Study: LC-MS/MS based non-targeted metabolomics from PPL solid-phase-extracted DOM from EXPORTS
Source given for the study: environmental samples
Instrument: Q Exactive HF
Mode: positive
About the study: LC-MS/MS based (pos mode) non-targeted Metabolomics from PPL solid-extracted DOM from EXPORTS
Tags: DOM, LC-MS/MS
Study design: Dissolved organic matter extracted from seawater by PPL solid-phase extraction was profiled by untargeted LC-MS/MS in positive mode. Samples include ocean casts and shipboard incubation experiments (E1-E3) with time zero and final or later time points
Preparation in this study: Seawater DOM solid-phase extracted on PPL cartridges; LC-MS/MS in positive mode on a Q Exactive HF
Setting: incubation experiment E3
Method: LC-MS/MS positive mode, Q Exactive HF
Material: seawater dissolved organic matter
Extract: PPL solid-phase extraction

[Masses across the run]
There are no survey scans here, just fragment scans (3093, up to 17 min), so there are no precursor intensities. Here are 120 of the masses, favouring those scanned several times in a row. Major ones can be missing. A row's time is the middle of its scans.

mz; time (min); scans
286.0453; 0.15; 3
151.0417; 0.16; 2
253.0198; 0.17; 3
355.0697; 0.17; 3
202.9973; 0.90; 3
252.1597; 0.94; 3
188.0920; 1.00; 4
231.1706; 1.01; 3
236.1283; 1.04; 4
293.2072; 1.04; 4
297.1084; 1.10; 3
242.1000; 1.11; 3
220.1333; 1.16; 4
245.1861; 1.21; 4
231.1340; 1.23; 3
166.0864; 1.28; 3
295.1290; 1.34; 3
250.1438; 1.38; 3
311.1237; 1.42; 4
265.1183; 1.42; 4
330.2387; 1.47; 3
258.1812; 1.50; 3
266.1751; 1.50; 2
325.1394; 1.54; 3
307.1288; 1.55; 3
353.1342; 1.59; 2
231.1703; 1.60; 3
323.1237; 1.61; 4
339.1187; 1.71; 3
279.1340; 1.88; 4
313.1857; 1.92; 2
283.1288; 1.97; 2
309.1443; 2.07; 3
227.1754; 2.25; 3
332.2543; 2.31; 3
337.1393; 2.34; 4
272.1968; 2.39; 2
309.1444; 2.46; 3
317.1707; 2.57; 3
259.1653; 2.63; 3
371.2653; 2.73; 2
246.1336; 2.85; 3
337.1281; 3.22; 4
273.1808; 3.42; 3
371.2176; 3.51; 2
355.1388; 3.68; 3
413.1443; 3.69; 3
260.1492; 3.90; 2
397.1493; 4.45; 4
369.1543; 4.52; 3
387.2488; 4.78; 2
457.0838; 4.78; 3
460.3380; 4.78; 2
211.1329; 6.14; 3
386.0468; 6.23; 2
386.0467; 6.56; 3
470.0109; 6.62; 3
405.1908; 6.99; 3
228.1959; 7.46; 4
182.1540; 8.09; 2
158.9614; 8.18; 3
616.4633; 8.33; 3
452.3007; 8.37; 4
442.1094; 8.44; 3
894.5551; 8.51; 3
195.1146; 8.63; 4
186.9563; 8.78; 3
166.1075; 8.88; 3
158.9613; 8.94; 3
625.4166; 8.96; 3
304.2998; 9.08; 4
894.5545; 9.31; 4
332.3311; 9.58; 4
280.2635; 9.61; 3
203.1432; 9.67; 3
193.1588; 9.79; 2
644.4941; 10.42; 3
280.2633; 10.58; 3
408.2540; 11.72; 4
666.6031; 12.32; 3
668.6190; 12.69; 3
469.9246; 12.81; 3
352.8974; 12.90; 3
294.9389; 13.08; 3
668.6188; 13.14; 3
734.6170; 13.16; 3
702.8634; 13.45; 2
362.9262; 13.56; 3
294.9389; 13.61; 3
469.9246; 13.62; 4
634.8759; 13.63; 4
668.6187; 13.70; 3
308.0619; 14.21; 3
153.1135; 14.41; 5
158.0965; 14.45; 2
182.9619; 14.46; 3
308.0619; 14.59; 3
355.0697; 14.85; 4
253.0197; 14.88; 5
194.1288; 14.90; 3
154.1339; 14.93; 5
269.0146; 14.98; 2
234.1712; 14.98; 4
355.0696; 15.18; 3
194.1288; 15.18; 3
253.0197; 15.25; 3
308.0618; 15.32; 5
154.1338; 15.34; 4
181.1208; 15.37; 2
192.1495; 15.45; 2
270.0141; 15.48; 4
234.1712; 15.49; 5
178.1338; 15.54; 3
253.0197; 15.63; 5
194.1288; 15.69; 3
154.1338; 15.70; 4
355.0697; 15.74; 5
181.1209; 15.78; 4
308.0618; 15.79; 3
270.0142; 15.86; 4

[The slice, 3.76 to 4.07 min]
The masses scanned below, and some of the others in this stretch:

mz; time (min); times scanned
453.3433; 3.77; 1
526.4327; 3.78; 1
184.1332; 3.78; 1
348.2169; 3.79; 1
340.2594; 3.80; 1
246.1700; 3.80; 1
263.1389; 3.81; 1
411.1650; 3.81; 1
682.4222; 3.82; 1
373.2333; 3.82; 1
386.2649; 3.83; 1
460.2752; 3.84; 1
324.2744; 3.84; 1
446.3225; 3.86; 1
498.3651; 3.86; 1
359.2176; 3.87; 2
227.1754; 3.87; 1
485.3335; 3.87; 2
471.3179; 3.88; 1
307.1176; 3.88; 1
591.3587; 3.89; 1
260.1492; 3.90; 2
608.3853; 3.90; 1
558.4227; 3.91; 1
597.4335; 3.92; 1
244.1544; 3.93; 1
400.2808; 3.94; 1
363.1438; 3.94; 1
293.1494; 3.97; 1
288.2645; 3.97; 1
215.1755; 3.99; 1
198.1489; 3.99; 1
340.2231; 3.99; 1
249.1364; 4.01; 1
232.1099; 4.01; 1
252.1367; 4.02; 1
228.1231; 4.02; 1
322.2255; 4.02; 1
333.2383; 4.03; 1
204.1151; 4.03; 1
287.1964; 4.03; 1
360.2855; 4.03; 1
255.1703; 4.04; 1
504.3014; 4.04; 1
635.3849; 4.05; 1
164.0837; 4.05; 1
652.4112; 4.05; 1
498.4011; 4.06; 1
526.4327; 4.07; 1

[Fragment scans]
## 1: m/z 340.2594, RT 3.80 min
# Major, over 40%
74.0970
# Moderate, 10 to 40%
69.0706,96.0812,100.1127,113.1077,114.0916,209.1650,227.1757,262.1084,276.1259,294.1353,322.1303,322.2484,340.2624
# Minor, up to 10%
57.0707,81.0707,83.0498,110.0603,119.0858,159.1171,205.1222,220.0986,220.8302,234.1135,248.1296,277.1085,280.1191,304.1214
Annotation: Likely formula C18H33N3O3 ([M+H]+, ion C18H34N3O3+). Estimated probability 0.81.
Peak assignments:
- 57.0707 C4H9+
- 69.0706 C5H9+
- 74.0970 C4H12N+
- 81.0707 C6H9+
- 83.0498 C5H7O+
- 96.0812 C6H10N+
- 100.1127 C6H14N+
- 110.0603 C6H8NO+
- 113.1077 C6H13N2+
- 114.0916 C6H12NO+
- 119.0858 C9H11+
- 159.1171 C12H15+
- 209.1650 C12H21N2O+
- 227.1757 C12H23N2O2+
- 340.2624 C18H34N3O3+ (precursor)
Possible structures (probability):
- O=C1CCCCCNC(=O)CCCCCNC(=O)CCCCCN1 as [M+H]+, p=0.20
- 6-[6-(6-aminohexanoylamino)hexanoylamino]hexanoic acid, NCCCCCC(=O)NCCCCCC(=O)NCCCCCC(=O)O as [M+H-H2O]+, p=0.06
- other, p=0.74

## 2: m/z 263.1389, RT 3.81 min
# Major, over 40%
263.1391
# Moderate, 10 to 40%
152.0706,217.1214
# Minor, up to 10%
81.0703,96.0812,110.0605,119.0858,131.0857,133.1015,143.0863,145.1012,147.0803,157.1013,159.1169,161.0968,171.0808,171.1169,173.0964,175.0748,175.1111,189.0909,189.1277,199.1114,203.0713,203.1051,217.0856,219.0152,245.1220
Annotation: Best ion formula, uncertain: C14H19N2O3+. This scan alone may not settle the call. Estimated probability 0.85.
Peak assignments:
- 81.0703 C6H9+
- 96.0812 C6H10N+
- 110.0605 C6H8NO+
- 119.0858 C9H11+
- 131.0857 C10H11+
- 133.1015 C10H13+
- 143.0863 C11H11+
- 145.1012 C11H13+
- 147.0803 C10H11O+
- 152.0706 C8H10NO2+
- 157.1013 C12H13+
- 159.1169 C12H15+
- 161.0968 C11H13O+
- 171.0808 C12H11O+ loss of C2H8N2O2
- 171.1169 C13H15+ loss of CH4N2O3
- 173.0964 C12H13O+ loss of C2H6N2O2
- 189.0909 C12H13O2+ loss of C2H6N2O
- 189.1277 C13H17O+ loss of CH2N2O2
- 203.0713 C12H11O3+ loss of C2H8N2
- 217.0856 C13H13O3+ loss of CH6N2
- 263.1391 C14H19N2O3+ (precursor)

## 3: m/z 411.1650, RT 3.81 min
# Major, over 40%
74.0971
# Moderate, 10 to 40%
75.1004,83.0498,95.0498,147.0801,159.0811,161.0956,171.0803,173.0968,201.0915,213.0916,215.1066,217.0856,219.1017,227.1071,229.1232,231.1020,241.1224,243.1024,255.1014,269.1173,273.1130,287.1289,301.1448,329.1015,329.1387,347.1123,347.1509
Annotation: Likely formula C20H26O9 ([M+H]+, ion C20H27O9+). Estimated probability 0.93.
Peak assignments:
- 83.0498 C5H7O+
- 95.0498 C6H7O+
- 147.0801 C10H11O+
- 159.0811 C11H11O+
- 161.0956 C11H13O+
- 171.0803 C12H11O+
- 173.0968 C12H13O+
- 201.0915 C13H13O2+
- 213.0916 C14H13O2+
- 215.1066 C14H15O2+
- 217.0856 C13H13O3+
- 219.1017 C13H15O3+
- 227.1071 C15H15O2+
- 229.1232 C15H17O2+
- 231.1020 C14H15O3+
- 241.1224 C16H17O2+
- 243.1024 C15H15O3+
- 269.1173 C17H17O3+
- 273.1130 C16H17O4+
- 287.1289 C17H19O4+
- 301.1448 C18H21O4+
- 329.1387 C19H21O5+
- 347.1509 C19H23O6+ loss of CH2O2 + H2O

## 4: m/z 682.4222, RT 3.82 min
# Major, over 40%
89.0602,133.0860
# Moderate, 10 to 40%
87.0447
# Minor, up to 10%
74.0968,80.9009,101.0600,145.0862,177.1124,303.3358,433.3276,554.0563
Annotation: Likely formula C29H60O16 ([M+NH4]+, ion C29H64NO16+). Estimated probability 0.78.
Peak assignments:
- 87.0447 C4H7O2+
- 89.0602 C4H9O2+
- 101.0600 C5H9O2+
- 133.0860 C6H13O3+
- 145.0862 C7H13O3+
- 177.1124 C8H17O4+
Possible structures for C29H60O16 [M+NH4]+ (probability):
- OCCOCCOCCOCCOCCOCCOCCOCC(O)COCCOCCOCCOCCOCCOCCO (in silico), p=0.09
- COC(O)COCCOCCOCCOCCOCCOCCOCCOCCOCCOCCOCCOCCOCCO, p=0.05
- OCCOCCOCCOCCOCCOCCOCC(O)CC(O)COCCOCCOCCOCCOCCOCCO (in silico), p=0.03
- other, p=0.83

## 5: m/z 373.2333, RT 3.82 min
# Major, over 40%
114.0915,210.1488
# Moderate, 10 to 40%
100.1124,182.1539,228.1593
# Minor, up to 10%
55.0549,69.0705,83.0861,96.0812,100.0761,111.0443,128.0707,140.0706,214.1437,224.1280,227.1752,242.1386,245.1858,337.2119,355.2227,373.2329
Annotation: [M+H]+ of C18H32N2O6; a weak lead is O=C(O)CCCCC(=O)NCCCCCCNC(=O)CCCCC(=O)O or something close to it. Estimated probability 0.51.
Peak assignments:
- 100.1124 C6H14N+
- 111.0443 C6H7O2+
- 114.0915 C6H12NO+
- 128.0707 C6H10NO2+
- 140.0706 C7H10NO2+
- 182.1539 C11H20NO+
- 210.1488 C12H20NO2+
- 214.1437 C11H20NO3+
- 228.1593 C12H22NO3+
- 242.1386 C12H20NO4+
- 373.2329 C18H33N2O6+ (precursor)
Possible structures for C18H32N2O6 [M+H]+ (probability):
- O=C(O)CCCCC(=O)NCCCCCCNC(=O)CCCCC(=O)O, p=0.25
- other, p=0.75

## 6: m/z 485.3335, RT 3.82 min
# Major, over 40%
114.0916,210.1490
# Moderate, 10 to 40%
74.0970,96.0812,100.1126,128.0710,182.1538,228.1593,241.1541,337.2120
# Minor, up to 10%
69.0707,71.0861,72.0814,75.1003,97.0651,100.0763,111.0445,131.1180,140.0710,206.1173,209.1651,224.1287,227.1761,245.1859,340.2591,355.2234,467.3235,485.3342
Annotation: Likely formula C24H44N4O6 ([M+H]+, ion C24H45N4O6+). This scan alone may not settle the call. Estimated probability 0.91.
Peak assignments:
- 72.0814 C4H10N+
- 74.0970 C4H12N+
- 96.0812 C6H10N+
- 97.0651 C6H9O+
- 100.1126 C6H14N+
- 111.0445 C6H7O2+
- 114.0916 C6H12NO+
- 128.0710 C6H10NO2+
- 140.0710 C7H10NO2+
- 182.1538 C11H20NO+
- 206.1173 C12H16NO2+
- 209.1651 C12H21N2O+
- 210.1490 C12H20NO2+
- 224.1287 C12H18NO3+
- 227.1761 C12H23N2O2+
- 228.1593 C12H22NO3+
- 245.1859 C12H25N2O3+
- 355.2234 C18H31N2O5+
- 467.3235 C24H43N4O5+ loss of H2O
- 485.3342 C24H45N4O6+ (precursor)

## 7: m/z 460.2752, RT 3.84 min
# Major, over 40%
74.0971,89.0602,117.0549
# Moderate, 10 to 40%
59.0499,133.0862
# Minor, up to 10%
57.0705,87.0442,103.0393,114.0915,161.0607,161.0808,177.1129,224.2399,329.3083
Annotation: Best ion formula, uncertain: C19H42NO11+. Estimated probability 0.79. Likely class: Carboxylic acids and derivatives.
Peak assignments:
- 57.0705 C4H9+
- 59.0499 C3H7O+
- 87.0442 C4H7O2+
- 89.0602 C4H9O2+
- 117.0549 C5H9O3+
- 133.0862 C6H13O3+
- 161.0808 C7H13O4+
- 177.1129 C8H17O4+

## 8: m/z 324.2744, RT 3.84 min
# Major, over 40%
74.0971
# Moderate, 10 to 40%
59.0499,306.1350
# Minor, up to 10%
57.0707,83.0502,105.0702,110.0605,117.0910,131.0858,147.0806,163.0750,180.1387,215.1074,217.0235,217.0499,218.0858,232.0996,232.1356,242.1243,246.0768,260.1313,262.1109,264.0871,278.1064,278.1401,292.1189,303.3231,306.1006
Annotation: Best ion formula, uncertain: C16H38NO5+. Estimated probability 0.57.
Peak assignments:
- 57.0707 C4H9+
- 59.0499 C3H7O+
- 105.0702 C8H9+
- 117.0910 C6H13O2+

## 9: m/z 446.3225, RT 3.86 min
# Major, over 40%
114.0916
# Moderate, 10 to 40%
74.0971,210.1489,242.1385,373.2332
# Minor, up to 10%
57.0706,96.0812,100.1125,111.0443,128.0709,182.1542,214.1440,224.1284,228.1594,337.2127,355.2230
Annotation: [M+NH4]+ of C22H40N2O6; a weak lead is O=C(O)CCCCCC(=O)NCCCCCCCCNC(=O)CCCCCC(=O)O or something close to it. Estimated probability 0.51. Likely class: Fatty Acyls.
Peak assignments:
- 74.0971 C4H12N+
- 114.0916 C6H12NO+
- 182.1542 C11H20NO+
- 210.1489 C12H20NO2+
- 224.1284 C12H18NO3+
- 228.1594 C12H22NO3+
- 242.1385 C12H20NO4+

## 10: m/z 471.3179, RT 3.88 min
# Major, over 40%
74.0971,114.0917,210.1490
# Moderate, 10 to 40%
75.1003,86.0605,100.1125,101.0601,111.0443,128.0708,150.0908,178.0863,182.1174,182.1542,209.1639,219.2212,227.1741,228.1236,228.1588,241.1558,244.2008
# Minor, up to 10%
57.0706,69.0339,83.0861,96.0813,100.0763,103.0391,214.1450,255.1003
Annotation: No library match. Candidate ion formulas, none certain: C23H43N4O6+ 0.09. By mass alone: 128.0708 C6H10NO2+, 114.0917 C6H12NO+, 111.0443 C6H7O2+, 103.0391 C4H7O3+, 101.0601 C5H9O2+, 100.1125 C6H14N+, 100.0763 C5H10NO+, 96.0813 C6H10N+, 86.0605 C4H8NO+, 83.0861 C6H11+, 74.0971 C4H12N+, 69.0339 C4H5O+.

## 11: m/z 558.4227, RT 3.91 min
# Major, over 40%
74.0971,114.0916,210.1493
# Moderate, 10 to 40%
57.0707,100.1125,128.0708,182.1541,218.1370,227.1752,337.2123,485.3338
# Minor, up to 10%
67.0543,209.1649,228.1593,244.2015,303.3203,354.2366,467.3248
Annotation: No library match. No formula scored well. By mass alone: 128.0708 C6H10NO2+, 114.0916 C6H12NO+, 100.1125 C6H14N+, 74.0971 C4H12N+, 67.0543 C5H7+.

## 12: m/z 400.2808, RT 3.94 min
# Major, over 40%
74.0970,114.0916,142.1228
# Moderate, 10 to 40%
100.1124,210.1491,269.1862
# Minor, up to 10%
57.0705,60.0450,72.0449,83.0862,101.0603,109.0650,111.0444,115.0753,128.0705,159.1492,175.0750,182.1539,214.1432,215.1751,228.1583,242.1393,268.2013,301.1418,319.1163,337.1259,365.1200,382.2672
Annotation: [M+H]+ of C20H37N3O5; a weak lead is 6-[6-(6-acetamidohexanoylamino)hexanoylamino]hexanoic acid, CC(=O)NCCCCCC(=O)NCCCCCC(=O)NCCCCCC(=O)O or something close to it. Estimated probability 0.50. Likely class: Fatty Acyls.
Peak assignments:
- 57.0705 C4H9+
- 72.0449 C3H6NO+
- 74.0970 C4H12N+
- 83.0862 C6H11+
- 100.1124 C6H14N+
- 111.0444 C6H7O2+
- 114.0916 C6H12NO+
- 142.1228 C8H16NO+
- 159.1492 C8H19N2O+
- 182.1539 C11H20NO+
- 210.1491 C12H20NO2+
- 215.1751 C11H23N2O2+
- 242.1393 C12H20NO4+
- 269.1862 C14H25N2O3+

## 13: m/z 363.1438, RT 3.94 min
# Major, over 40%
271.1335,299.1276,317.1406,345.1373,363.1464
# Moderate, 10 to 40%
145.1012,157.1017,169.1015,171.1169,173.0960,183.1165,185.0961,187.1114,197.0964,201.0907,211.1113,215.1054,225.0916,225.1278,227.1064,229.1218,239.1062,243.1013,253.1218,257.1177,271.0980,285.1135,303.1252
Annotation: Likely formula C19H22O7 ([M+H]+, ion C19H23O7+). Estimated probability 0.91.
Peak assignments:
- 145.1012 C11H13+
- 157.1017 C12H13+
- 169.1015 C13H13+
- 171.1169 C13H15+
- 173.0960 C12H13O+
- 183.1165 C14H15+
- 185.0961 C13H13O+
- 187.1114 C13H15O+
- 197.0964 C14H13O+
- 201.0907 C13H13O2+
- 225.0916 C15H13O2+
- 225.1278 C16H17O+
- 227.1064 C15H15O2+
- 243.1013 C15H15O3+
- 257.1177 C16H17O3+
- 271.0980 C16H15O4+ loss of C3H8O3
- 271.1335 C17H19O3+ loss of C2H4O4
- 285.1135 C17H17O4+ loss of C2H6O3
- 363.1464 C19H23O7+ (precursor)
Possible structures for C19H22O7 [M+H]+ (probability):
- Nagilactone C, CC(C)c1oc(=O)cc2c1C(O)C1OC(=O)C3(C)C(O)C4OC4C2(C)C13, p=0.12
- other, p=0.88

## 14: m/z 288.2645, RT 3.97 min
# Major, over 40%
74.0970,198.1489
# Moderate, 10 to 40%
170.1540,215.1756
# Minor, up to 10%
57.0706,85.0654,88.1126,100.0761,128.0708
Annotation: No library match. Candidate ion formulas, none certain: C15H34N3O2+ 0.59. If right, neutral C15H33N3O2, [M+H]+. Under C15H34N3O2+: assigned ions: 215.1756 C11H23N2O2+, 170.1540 C10H20NO+, 128.0708 C6H10NO2+, 88.1126 C5H14N+, 74.0970 C4H12N+, 57.0706 C4H9+.

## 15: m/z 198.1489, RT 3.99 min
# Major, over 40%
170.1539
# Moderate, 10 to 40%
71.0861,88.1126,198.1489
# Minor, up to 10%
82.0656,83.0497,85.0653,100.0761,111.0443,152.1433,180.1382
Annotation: [M+H-H2O]+ of C11H21NO3; a weak lead is 6-oxo-6-(pentylamino)hexanoic acid, CCCCCNC(=O)CCCCC(=O)O or something close to it. Estimated probability 0.51.
Peak assignments:
- 71.0861 C5H11+
- 85.0653 C5H9O+
- 88.1126 C5H14N+
- 152.1433 C10H18N+ loss of CH2O2
- 170.1539 C10H20NO+ loss of CO
- 198.1489 C11H20NO2+ (precursor)
Possible structures for C11H21NO3 [M+H-H2O]+ (probability):
- 6-oxo-6-(pentylamino)hexanoic acid, CCCCCNC(=O)CCCCC(=O)O, p=0.36
- 6-(2-methylbutylamino)-6-oxohexanoic acid, CCC(C)CNC(=O)CCCCC(=O)O, p=0.16
- 6-(3-methylbutylamino)-6-oxohexanoic acid, CC(C)CCNC(=O)CCCCC(=O)O, p=0.05
- other, p=0.43

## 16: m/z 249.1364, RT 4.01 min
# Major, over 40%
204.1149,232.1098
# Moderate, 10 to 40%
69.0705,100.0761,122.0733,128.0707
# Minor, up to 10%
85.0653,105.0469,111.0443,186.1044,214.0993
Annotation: Likely formula C11H21ClN2O2 ([M+H]+, ion C11H22ClN2O2+). Estimated probability 0.89.
Peak assignments:
- 69.0705 C5H9+
- 100.0761 C5H10NO+
- 105.0469 C5H10Cl+
- 111.0443 C6H7O2+
- 122.0733 C5H13ClN+
- 128.0707 C6H10NO2+
- 204.1149 C10H19ClNO+ loss of CH3NO
- 232.1098 C11H19ClNO2+ loss of NH3
Possible structures for C11H21ClN2O2 [M+H]+ (probability):
- NC(=O)CCCCC(=O)NCCCCCCl (in silico), p=0.21
- other, p=0.79

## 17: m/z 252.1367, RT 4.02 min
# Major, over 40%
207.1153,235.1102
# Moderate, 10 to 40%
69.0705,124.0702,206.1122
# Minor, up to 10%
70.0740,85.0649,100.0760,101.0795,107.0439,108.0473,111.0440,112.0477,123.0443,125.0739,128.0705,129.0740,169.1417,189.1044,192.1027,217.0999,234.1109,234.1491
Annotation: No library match. No formula scored well. Neutral losses: NH3 to 235.1102, CH3NO to 207.1153. By mass alone: 100.0760 C5H10NO+, 69.0705 C5H9+.

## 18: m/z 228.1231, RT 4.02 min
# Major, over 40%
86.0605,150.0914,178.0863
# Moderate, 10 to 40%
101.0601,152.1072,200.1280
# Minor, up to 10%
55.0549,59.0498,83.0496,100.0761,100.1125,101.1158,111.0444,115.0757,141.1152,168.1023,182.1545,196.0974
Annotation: Composition C11H18NO4+; not identified further. Estimated probability 1.00.
Peak assignments:
- 55.0549 C4H7+
- 59.0498 C3H7O+
- 83.0496 C5H7O+
- 86.0605 C4H8NO+
- 100.0761 C5H10NO+
- 100.1125 C6H14N+
- 101.0601 C5H9O2+
- 111.0444 C6H7O2+
- 150.0914 C9H12NO+ loss of C2H6O3
- 152.1072 C9H14NO+ loss of C2H4O3
- 168.1023 C9H14NO2+ loss of C2H4O2
- 178.0863 C10H12NO2+
- 200.1280 C10H18NO3+ loss of CO

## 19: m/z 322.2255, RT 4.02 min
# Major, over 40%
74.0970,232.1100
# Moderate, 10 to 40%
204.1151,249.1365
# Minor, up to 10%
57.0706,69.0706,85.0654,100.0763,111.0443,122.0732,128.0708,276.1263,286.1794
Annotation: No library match. Candidate ion formulas, none certain: C15H33ClN3O2+ 0.14. By mass alone: 74.0970 C4H12N+.

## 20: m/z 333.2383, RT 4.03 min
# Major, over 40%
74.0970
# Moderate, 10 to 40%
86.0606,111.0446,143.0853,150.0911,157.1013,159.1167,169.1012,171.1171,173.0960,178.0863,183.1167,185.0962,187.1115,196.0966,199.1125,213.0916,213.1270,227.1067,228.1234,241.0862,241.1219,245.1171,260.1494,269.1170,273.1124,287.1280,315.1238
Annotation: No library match. Candidate ion formulas, none certain: C16H33N2O5+ 0.24. By mass alone: 111.0446 C6H7O2+, 86.0606 C4H8NO+, 74.0970 C4H12N+.

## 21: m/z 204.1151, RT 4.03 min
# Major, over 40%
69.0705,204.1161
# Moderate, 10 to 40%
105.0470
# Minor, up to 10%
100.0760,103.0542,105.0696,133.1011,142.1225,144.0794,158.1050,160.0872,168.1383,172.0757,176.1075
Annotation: Best ion formula, uncertain: C10H19ClNO+. May be an in-source fragment. Estimated probability 0.81.
Peak assignments:
- 69.0705 C5H9+
- 100.0760 C5H10NO+
- 105.0470 C5H10Cl+ loss of C5H9NO
- 168.1383 C10H18NO+ loss of HCl
- 204.1161 C10H19ClNO+ (precursor)

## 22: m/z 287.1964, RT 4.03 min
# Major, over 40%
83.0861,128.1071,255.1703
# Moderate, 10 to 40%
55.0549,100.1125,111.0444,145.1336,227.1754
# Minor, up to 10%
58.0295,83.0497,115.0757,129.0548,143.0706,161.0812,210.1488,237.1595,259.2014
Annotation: Composition C14H27N2O4+; not identified further. Estimated probability 1.00.
Peak assignments:
- 55.0549 C4H7+
- 58.0295 C2H4NO+
- 83.0861 C6H11+
- 100.1125 C6H14N+
- 111.0444 C6H7O2+
- 115.0757 C6H11O2+
- 128.1071 C7H14NO+
- 143.0706 C7H11O3+
- 145.1336 C7H17N2O+
- 227.1754 C12H23N2O2+ loss of C2H4O2
- 255.1703 C13H23N2O3+ loss of CH4O
- 259.2014 C13H27N2O3+ loss of CO

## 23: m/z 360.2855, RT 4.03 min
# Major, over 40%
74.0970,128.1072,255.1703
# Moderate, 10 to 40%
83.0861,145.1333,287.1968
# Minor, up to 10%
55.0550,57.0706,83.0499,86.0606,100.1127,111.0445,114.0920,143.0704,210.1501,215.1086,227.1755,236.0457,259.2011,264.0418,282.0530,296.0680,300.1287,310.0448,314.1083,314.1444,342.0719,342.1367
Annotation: Best ion formula, uncertain: C18H38N3O4+. Estimated probability 0.56.
Peak assignments:
- 55.0550 C4H7+
- 57.0706 C4H9+
- 74.0970 C4H12N+
- 83.0861 C6H11+
- 86.0606 C4H8NO+
- 100.1127 C6H14N+
- 111.0445 C6H7O2+
- 114.0920 C6H12NO+
- 128.1072 C7H14NO+
- 145.1333 C7H17N2O+
- 227.1755 C12H23N2O2+
- 287.1968 C14H27N2O4+ loss of C4H11N

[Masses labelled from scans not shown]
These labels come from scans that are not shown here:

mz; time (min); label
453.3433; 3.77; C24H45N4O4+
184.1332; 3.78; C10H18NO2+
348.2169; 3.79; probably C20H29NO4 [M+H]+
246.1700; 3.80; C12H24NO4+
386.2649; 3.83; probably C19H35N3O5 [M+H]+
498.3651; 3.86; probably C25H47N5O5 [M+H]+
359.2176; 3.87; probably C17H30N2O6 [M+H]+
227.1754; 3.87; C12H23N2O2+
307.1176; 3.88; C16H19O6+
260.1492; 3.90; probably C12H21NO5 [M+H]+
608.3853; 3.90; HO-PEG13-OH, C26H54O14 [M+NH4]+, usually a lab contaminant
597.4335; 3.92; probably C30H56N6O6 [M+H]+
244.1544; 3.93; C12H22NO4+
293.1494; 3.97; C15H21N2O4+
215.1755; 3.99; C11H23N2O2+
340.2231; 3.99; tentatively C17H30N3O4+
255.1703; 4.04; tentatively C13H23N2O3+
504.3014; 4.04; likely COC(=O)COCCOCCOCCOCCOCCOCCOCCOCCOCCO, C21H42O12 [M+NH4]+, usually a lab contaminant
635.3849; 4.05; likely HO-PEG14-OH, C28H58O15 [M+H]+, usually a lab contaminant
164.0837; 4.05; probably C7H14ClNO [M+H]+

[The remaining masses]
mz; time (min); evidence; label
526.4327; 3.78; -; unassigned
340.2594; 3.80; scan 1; probably C18H33N3O3 [M+H]+
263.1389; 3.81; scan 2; tentatively C14H19N2O3+
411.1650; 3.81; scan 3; probably C20H26O9 [M+H]+
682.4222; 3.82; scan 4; probably C29H60O16 [M+NH4]+
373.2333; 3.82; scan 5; tentatively O=C(O)CCCCC(=O)NCCCCCCNC(=O)CCCCC(=O)O or an isomer, C18H32N2O6 [M+H]+, usually a lab contaminant
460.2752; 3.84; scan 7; tentatively C19H42NO11+
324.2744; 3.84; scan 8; tentatively C16H38NO5+
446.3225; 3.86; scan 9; tentatively O=C(O)CCCCCC(=O)NCCCCCCCCNC(=O)CCCCCC(=O)O or an isomer, C22H40N2O6 [M+NH4]+
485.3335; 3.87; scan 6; probably C24H44N4O6 [M+H]+
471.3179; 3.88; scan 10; unassigned
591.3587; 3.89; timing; probably [M+H]+ of the molecule that gives 608.3853 (HO-PEG13-OH), usually a lab contaminant
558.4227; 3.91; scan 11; unassigned
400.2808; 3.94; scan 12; tentatively 6-[6-(6-acetamidohexanoylamino)hexanoylamino]hexanoic acid or an isomer, C20H37N3O5 [M+H]+, usually a lab contaminant
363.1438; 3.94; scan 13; probably C19H22O7 [M+H]+
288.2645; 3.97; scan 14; unassigned
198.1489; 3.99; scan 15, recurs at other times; tentatively 6-oxo-6-(pentylamino)hexanoic acid or an isomer, C11H21NO3 [M+H-H2O]+ (perhaps background, or a peak's tail)
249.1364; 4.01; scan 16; probably C11H21ClN2O2 [M+H]+
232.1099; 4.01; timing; probably [M+H-NH3]+ of the molecule that gives 249.1364 (C11H21ClN2O2)
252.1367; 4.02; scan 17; unassigned
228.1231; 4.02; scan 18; C11H18NO4+
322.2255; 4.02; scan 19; unassigned
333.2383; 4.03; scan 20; unassigned
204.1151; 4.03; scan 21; tentatively C10H19ClNO+
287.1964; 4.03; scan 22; C14H27N2O4+
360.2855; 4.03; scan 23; tentatively C18H38N3O4+
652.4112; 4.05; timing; probably [M+NH4]+ of the molecule that gives 635.3849 (likely HO-PEG14-OH), usually a lab contaminant
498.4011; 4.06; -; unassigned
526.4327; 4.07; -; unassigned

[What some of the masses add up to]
- At 3.90 min, 2 masses probably come from one molecule, HO-PEG13-OH (C26H54O14), usually a lab contaminant: 608.3853 [M+NH4]+ and 591.3587 [M+H]+.
- At 4.01 min, 2 masses probably come from one molecule, C11H21ClN2O2: 249.1364 [M+H]+ and 232.1099 [M+H-NH3]+.
- At 4.05 min, 2 masses probably come from one molecule, likely HO-PEG14-OH (C28H58O15), usually a lab contaminant: 635.3849 [M+H]+ and 652.4112 [M+NH4]+.